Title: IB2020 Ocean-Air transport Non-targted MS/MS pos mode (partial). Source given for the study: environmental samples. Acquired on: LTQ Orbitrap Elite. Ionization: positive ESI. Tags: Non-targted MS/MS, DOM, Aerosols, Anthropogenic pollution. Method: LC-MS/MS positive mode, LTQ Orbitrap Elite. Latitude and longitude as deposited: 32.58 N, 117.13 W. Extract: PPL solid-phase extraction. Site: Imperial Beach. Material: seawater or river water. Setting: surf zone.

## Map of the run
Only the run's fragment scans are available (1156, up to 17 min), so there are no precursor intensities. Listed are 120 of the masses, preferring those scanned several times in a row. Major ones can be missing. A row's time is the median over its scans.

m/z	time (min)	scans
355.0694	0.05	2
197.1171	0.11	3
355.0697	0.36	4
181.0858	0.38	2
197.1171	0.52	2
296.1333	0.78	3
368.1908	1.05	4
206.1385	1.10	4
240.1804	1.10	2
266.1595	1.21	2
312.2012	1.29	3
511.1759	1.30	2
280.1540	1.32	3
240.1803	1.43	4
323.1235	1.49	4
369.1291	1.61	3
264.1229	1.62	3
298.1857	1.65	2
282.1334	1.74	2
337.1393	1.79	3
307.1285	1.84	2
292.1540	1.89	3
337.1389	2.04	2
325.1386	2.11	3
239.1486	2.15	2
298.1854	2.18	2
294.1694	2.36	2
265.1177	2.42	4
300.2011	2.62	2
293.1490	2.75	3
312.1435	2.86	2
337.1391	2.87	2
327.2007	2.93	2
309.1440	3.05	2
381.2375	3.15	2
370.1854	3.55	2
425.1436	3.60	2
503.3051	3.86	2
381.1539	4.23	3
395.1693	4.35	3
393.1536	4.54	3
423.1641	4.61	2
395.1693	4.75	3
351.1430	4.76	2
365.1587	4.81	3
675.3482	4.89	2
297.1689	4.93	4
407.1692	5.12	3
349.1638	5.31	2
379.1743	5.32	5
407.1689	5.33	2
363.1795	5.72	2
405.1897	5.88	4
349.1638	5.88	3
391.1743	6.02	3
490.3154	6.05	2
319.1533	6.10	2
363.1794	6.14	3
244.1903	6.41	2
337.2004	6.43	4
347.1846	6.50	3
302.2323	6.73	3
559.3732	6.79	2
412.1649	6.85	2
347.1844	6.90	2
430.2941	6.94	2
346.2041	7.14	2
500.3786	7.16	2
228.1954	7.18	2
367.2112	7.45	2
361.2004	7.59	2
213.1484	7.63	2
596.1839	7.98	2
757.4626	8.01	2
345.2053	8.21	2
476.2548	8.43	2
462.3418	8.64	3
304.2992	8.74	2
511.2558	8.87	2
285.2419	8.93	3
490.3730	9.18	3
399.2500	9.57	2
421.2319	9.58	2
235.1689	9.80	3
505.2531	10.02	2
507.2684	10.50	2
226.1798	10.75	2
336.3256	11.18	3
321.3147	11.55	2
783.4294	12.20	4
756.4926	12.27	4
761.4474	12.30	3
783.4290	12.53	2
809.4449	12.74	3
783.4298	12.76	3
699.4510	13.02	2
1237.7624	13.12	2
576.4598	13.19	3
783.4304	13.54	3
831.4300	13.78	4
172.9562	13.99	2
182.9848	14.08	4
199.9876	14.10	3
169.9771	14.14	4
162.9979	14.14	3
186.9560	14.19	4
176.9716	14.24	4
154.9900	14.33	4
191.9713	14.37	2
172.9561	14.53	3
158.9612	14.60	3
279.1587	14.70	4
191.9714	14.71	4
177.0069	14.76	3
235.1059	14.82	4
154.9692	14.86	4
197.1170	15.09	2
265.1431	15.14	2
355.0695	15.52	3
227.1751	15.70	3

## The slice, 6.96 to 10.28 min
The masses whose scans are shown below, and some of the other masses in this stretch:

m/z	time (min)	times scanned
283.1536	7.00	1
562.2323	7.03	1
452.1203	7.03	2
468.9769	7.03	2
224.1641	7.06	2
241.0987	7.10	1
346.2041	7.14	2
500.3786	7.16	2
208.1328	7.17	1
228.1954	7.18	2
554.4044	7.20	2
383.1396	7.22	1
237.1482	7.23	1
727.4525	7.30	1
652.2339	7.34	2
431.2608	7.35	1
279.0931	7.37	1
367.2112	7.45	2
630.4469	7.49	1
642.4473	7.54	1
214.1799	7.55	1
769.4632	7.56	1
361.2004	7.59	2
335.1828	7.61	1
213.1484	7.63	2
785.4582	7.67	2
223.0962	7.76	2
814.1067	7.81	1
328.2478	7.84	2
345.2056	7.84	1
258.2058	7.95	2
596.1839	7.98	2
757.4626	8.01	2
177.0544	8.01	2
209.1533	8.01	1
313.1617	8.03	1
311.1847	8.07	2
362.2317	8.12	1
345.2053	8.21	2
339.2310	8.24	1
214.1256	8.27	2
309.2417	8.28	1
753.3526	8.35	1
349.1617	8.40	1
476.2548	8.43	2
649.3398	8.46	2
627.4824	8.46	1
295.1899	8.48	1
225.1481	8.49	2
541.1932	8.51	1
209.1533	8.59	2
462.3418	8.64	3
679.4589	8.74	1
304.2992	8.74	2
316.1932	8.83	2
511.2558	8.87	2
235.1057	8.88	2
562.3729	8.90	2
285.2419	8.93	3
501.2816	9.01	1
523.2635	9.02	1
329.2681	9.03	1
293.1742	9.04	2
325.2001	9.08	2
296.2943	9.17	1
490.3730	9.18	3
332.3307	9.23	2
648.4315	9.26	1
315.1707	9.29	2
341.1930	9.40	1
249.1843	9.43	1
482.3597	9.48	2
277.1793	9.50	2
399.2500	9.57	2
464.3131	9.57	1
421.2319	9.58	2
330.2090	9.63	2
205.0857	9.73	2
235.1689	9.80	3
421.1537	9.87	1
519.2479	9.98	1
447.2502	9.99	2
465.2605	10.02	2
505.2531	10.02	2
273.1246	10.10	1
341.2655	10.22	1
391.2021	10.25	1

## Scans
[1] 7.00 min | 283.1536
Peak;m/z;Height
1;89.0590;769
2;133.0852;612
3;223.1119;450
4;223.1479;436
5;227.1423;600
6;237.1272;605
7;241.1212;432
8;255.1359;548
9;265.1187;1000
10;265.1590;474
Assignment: Likely formula C15H22O5 ([M+H]+, ion C15H23O5+).

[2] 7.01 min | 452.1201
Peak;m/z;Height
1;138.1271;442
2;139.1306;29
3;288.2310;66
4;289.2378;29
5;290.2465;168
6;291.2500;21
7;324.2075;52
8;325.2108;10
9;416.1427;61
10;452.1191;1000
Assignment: Losses from the precursor: HCl to 416.1427. Small ions: 138.1271 C9H16N+.

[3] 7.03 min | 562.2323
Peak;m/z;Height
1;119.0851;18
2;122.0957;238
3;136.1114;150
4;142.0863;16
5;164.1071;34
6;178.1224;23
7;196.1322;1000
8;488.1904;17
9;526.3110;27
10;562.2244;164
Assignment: Small ions: 136.1114 C9H14N+, 122.0957 C8H12N+.

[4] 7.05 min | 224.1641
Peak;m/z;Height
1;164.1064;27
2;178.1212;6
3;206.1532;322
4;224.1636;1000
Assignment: Likely formula C13H21NO2 ([M+H]+, ion C13H22NO2+).
Peaks: m/z 224.1636 C13H22NO2+ precursor; m/z 206.1532 C13H20NO+ loss of H2O; m/z 164.1064 C10H14NO+ loss of C3H8O

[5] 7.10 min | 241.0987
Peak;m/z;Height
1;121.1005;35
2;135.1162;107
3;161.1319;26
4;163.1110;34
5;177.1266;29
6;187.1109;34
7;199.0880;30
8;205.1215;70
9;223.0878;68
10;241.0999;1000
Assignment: Candidate ion formulas, none certain: C13H18ClO2+ 0.50. Under C13H18ClO2+: peaks explained: 223.0878 C13H16ClO+, 205.1215 C13H17O2+, 199.0880 C11H16ClO+, 187.1109 C13H15O+, 177.1266 C12H17O+, 163.1110 C11H15O+, 161.1319 C12H17+, 135.1162 C10H15+, 121.1005 C9H13+. Losses from the precursor: H2O to 223.0878, HCl to 205.1215, C2H2O to 199.0880.

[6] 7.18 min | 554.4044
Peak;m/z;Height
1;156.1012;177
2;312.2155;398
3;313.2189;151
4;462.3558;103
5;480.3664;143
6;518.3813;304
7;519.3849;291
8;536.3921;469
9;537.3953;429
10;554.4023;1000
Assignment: Likely formula C31H55NO7 ([M+H]+, ion C31H56NO7+).
Peaks: m/z 554.4023 C31H56NO7+ precursor; m/z 536.3921 C31H54NO6+ loss of H2O; m/z 518.3813 C31H52NO5+ loss of 2 H2O; m/z 480.3664 C28H50NO5+ loss of C3H6O2; m/z 462.3558 C28H48NO4+ loss of C3H8O3; m/z 312.2155 C17H30NO4+; m/z 156.1012 C8H14NO2+

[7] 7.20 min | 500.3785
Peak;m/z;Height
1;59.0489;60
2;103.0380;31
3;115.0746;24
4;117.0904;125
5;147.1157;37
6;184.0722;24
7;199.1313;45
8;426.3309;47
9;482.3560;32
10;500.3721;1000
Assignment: Small ions: 147.1157 C11H15+, 117.0904 C6H13O2+, 115.0746 C6H11O2+, 103.0380 C4H7O3+, 59.0489 C3H7O+.

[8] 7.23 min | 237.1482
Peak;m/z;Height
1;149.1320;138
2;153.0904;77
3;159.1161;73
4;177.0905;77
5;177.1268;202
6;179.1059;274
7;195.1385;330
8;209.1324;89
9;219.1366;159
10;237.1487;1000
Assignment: Likely formula C14H20O3 ([M+H]+, ion C14H21O3+).
Peaks: m/z 237.1487 C14H21O3+ precursor; m/z 219.1366 C14H19O2+ loss of H2O; m/z 179.1059 C11H15O2+ loss of C3H6O; m/z 177.1268 C12H17O+ loss of C2H4O2; m/z 177.0905 C11H13O2+ loss of C3H8O; m/z 159.1161 C12H15+ loss of C2H6O3; m/z 153.0904 C9H13O2+ loss of C5H8O; m/z 149.1320 C11H17+ loss of C3H4O3

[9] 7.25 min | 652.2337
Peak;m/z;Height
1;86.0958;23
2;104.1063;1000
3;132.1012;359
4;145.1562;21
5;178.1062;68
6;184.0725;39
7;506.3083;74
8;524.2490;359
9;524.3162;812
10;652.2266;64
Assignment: Small ions: 132.1012 C6H14NO2+, 104.1063 C5H14NO+. Possible markers: 104.1063 (choline).

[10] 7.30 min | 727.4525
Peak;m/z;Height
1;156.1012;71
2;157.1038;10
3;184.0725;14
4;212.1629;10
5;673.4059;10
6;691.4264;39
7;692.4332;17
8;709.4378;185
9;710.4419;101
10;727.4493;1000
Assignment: Likely formula C41H62N2O9 ([M+H]+, ion C41H63N2O9+).
Peaks: m/z 727.4493 C41H63N2O9+ precursor; m/z 709.4378 C41H61N2O8+ loss of H2O; m/z 691.4264 C41H59N2O7+ loss of 2 H2O; m/z 212.1629 C12H22NO2+; m/z 156.1012 C8H14NO2+

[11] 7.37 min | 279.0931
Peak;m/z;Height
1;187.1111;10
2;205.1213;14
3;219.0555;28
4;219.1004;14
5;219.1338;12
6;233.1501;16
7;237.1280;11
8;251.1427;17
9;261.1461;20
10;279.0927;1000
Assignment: Not annotated.

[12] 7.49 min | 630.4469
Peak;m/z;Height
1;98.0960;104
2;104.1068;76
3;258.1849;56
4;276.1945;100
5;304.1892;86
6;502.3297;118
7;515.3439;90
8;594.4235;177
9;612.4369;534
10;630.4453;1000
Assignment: Best ion formula, uncertain: C36H60N3O6+.
Peaks: m/z 630.4453 C36H60N3O6+ precursor; m/z 594.4235 C36H56N3O4+ loss of 2 H2O; m/z 515.3439 C30H47N2O5+ loss of C6H13NO; m/z 502.3297 C33H44NO3+; m/z 304.1892 C18H26NO3+; m/z 276.1945 C17H26NO2+; m/z 104.1068 C5H14NO+; m/z 98.0960 C6H12N+

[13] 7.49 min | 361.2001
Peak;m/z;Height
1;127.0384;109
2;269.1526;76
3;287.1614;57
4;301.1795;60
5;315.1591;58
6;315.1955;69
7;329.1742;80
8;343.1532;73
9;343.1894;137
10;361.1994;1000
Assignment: The ion is C21H29O5+.

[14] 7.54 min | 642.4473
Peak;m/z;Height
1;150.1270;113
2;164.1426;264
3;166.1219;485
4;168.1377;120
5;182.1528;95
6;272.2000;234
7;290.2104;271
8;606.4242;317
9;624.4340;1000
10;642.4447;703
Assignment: Likely formula C37H59N3O6 ([M+H]+, ion C37H60N3O6+).
Peaks: m/z 642.4447 C37H60N3O6+ precursor; m/z 624.4340 C37H58N3O5+ loss of H2O; m/z 606.4242 C37H56N3O4+ loss of 2 H2O; m/z 290.2104 C18H28NO2+; m/z 272.2000 C18H26NO+; m/z 182.1528 C11H20NO+; m/z 168.1377 C10H18NO+; m/z 166.1219 C10H16NO+; m/z 164.1426 C11H18N+; m/z 150.1270 C10H16N+

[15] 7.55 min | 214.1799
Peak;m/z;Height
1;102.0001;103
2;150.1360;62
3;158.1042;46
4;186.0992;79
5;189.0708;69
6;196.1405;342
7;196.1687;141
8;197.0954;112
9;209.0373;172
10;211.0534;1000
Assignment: The ion is C12H24NO2+. This scan alone may not settle the call.

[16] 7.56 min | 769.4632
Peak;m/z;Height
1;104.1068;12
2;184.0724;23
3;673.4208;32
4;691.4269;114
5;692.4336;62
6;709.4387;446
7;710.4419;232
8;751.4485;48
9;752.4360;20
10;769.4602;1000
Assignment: Losses from the precursor: H2O to 751.4485, C2H4O2 to 709.4387.

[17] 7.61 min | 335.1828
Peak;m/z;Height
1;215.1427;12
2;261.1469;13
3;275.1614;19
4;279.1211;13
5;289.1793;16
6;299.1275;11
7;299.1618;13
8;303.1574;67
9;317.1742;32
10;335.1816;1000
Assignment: Best ion formula, uncertain: C17H28NaO5+. The call may need more than this one scan.

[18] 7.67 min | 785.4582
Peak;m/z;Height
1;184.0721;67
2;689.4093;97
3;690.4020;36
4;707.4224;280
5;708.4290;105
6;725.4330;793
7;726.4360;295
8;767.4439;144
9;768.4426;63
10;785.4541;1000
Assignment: Losses from the precursor: H2O to 767.4439, C2H4O2 to 725.4330.

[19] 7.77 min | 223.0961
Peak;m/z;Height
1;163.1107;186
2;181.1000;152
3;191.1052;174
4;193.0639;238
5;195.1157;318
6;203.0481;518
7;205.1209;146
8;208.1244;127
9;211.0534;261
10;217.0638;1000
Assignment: The ion is C12H15O4+. This scan alone may not settle the call.

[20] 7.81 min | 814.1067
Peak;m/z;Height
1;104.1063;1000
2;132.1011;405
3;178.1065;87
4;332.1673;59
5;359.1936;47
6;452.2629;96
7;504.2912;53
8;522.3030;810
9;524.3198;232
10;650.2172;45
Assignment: Small ions: 132.1011 C6H14NO2+, 104.1063 C5H14NO+. Possible markers: 104.1063 (choline).

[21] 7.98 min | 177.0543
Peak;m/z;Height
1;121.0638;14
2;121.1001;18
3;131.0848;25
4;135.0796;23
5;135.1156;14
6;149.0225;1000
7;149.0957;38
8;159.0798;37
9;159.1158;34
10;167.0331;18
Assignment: [M+H-H2O]+ of C10H10O4; probably Monoethyl phthalate, CCOC(=O)c1ccccc1C(=O)O or a near isomer.
Chance of each structure for C10H10O4 [M+H-H2O]+: Monoethyl phthalate, CCOC(=O)c1ccccc1C(=O)O, p=0.32; other, p=0.68
Peaks: m/z 149.0225 C8H5O3+ loss of C2H4

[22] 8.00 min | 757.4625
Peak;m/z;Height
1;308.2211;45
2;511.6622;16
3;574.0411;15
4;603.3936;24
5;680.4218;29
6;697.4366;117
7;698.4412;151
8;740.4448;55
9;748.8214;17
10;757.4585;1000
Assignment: Best ion formula, uncertain: C42H65N2O10+. This scan alone may not settle the call.

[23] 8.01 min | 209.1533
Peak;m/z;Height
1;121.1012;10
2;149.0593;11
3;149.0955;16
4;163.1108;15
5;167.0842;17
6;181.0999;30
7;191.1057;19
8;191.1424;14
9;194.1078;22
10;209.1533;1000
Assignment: Likely formula C13H20O2 ([M+H]+, ion C13H21O2+).

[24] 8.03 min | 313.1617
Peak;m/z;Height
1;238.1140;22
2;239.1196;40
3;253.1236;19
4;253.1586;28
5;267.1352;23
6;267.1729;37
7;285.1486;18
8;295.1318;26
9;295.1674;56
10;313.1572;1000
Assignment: Not annotated.

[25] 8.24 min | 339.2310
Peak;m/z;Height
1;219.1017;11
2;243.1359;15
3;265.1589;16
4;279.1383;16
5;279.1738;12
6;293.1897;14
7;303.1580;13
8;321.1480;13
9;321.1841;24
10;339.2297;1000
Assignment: No annotation.

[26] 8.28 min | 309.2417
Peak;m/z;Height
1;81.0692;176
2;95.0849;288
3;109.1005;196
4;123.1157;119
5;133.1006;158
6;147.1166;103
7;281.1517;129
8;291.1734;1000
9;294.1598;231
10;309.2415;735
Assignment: The ion is C19H33O3+.

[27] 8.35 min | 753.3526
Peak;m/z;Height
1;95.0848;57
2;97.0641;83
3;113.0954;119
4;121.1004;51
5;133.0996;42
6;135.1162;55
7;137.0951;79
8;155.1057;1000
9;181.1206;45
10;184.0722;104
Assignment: Small ions: 155.1057 C9H15O2+, 137.0951 C9H13O+, 135.1162 C10H15+, 121.1004 C9H13+, 113.0954 C7H13O+, 97.0641 C6H9O+, 95.0848 C7H11+.

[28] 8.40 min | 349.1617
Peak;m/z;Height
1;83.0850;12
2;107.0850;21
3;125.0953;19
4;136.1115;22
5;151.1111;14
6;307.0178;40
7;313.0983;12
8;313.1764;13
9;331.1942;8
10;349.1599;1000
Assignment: Best ion formula, uncertain: C17H26NaO6+. Another ion of the same compound would help confirm this.

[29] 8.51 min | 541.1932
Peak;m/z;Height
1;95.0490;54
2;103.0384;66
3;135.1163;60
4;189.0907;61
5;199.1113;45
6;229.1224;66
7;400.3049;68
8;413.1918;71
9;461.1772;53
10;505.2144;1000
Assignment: Losses from the precursor: HCl to 505.2144. Small ions: 135.1163 C10H15+, 103.0384 C4H7O3+, 95.0490 C6H7O+.

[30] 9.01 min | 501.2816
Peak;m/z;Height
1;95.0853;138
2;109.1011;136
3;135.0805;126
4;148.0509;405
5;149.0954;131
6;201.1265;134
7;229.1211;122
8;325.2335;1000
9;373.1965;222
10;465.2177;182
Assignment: Best ion formula, uncertain: C27H42NaO7+.
Peaks: m/z 373.1965 C20H30NaO5+ loss of C7H12O2; m/z 325.2335 C17H34NaO4+ loss of C10H8O3; m/z 229.1211 C15H17O2+; m/z 201.1265 C14H17O+; m/z 149.0954 C10H13O+; m/z 148.0509 C9H8O2+•; m/z 135.0805 C9H11O+; m/z 109.1011 C8H13+; m/z 95.0853 C7H11+

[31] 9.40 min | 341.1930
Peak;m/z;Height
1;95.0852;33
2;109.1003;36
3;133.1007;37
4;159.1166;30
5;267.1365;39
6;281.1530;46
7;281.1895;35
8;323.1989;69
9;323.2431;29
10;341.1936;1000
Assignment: Small ions: 133.1007 C10H13+, 109.1003 C8H13+, 95.0852 C7H11+.

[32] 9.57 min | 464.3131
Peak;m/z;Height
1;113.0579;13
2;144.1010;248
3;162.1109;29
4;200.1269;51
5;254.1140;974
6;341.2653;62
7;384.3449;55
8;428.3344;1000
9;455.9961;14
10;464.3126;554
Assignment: Candidate ion formulas, none certain: C24H47ClNO5+ 0.34. Losses from the precursor: HCl to 428.3344. Small ions: 144.1010 C7H14NO2+.

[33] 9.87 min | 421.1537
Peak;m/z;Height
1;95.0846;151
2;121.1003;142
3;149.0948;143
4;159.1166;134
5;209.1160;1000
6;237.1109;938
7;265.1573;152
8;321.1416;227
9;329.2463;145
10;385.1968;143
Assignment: Small ions: 149.0948 C10H13O+, 121.1003 C9H13+, 95.0846 C7H11+.

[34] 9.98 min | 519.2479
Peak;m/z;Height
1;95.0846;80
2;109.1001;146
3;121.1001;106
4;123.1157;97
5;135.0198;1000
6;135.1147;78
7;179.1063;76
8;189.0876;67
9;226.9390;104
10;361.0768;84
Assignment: Small ions: 123.1157 C9H15+, 121.1001 C9H13+, 95.0846 C7H11+.

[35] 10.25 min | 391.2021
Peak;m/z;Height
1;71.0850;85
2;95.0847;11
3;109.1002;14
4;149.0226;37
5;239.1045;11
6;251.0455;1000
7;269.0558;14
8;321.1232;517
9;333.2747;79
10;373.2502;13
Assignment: Likely formula C22H31O4P ([M+H]+, ion C22H32O4P+). Likely class: Organic phosphoric acids and derivatives.
Chance of each structure for C22H31O4P [M+H]+: bis[4-(2-methylbutan-2-yl)phenyl] hydrogen phosphate, CCC(C)(C)c1ccc(OP(=O)(O)Oc2ccc(C(C)(C)CC)cc2)cc1, p=0.11; other, p=0.89
Peaks: m/z 321.1232 C17H22O4P+ loss of C5H10; m/z 251.0455 C12H12O4P+ loss of C10H20; m/z 71.0850 C5H11+

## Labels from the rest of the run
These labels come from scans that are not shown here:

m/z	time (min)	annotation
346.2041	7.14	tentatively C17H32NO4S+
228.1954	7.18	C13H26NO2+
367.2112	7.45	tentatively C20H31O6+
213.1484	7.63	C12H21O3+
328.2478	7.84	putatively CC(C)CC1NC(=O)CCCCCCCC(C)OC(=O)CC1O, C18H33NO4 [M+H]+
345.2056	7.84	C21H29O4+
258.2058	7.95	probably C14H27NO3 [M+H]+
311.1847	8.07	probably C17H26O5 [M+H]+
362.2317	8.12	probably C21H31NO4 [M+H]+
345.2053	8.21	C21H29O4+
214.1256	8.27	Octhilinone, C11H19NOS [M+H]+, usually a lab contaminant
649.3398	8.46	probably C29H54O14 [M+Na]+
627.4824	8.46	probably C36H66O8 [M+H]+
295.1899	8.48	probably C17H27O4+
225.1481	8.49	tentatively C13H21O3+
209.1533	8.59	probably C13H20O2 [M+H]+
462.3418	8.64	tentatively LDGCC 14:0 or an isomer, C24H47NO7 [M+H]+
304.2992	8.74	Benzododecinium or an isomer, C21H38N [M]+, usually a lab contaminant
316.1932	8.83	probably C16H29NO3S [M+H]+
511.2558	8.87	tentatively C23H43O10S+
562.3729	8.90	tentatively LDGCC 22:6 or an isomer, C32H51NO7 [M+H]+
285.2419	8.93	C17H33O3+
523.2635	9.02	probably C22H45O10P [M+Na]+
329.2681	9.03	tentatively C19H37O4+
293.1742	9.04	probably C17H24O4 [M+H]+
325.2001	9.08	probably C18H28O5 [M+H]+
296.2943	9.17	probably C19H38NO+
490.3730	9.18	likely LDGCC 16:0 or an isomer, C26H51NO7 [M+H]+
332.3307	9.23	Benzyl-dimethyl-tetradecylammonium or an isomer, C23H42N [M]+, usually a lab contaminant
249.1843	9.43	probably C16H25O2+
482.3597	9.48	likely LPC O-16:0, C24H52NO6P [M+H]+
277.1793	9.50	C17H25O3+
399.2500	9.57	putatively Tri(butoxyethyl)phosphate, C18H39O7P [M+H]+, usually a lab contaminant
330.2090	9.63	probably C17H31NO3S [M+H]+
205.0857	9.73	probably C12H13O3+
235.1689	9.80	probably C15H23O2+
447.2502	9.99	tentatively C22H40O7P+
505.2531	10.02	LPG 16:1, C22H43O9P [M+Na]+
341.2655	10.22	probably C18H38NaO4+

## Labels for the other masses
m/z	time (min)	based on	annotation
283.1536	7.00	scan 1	probably C15H22O5 [M+H]+
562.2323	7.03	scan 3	unlabelled
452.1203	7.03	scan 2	unlabelled
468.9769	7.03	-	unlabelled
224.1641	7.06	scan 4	probably C13H21NO2 [M+H]+
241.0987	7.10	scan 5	unlabelled
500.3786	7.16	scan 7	unlabelled
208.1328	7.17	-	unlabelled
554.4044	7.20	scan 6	probably C31H55NO7 [M+H]+
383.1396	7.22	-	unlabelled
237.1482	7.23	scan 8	probably C14H20O3 [M+H]+
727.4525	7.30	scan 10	probably C41H62N2O9 [M+H]+
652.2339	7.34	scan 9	unlabelled
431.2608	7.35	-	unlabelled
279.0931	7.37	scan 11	unlabelled
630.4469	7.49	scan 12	tentatively C36H60N3O6+
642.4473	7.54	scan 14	probably C37H59N3O6 [M+H]+
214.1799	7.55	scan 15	probably C12H24NO2+
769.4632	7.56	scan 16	unlabelled
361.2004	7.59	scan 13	probably C21H29O5+
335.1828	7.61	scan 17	tentatively C17H28NaO5+
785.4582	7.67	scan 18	unlabelled
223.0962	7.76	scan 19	probably C12H15O4+
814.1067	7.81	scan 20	unlabelled
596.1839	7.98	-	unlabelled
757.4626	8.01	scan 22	tentatively C42H65N2O10+
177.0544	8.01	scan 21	likely Monoethyl phthalate or an isomer, C10H10O4 [M+H-H2O]+, usually a lab contaminant
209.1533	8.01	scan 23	probably C13H20O2 [M+H]+
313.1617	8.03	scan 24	unlabelled
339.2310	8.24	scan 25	unlabelled
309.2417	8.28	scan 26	probably C19H33O3+
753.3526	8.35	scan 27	unlabelled
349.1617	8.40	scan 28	tentatively C17H26NaO6+
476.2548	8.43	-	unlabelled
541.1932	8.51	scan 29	unlabelled
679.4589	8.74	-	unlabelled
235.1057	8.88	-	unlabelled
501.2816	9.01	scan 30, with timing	tentatively C27H42NaO7+, though it may just be [M+H]+ of the molecule that gives 523.2635 (C22H45O10P)
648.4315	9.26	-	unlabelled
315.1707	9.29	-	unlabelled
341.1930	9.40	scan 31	unlabelled
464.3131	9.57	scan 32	unlabelled
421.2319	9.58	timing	probably [M+Na]+ of the molecule that gives 399.2500 (putatively Tri(butoxyethyl)phosphate), usually a lab contaminant
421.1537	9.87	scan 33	unlabelled
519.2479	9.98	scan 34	unlabelled
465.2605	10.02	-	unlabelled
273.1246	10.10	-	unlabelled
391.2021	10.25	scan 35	probably C22H31O4P [M+H]+

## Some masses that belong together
- At 9.57 min, 2 masses probably come from one molecule, putatively Tri(butoxyethyl)phosphate (C18H39O7P), usually a lab contaminant: 399.2500 [M+H]+ and 421.2319 [M+Na]+.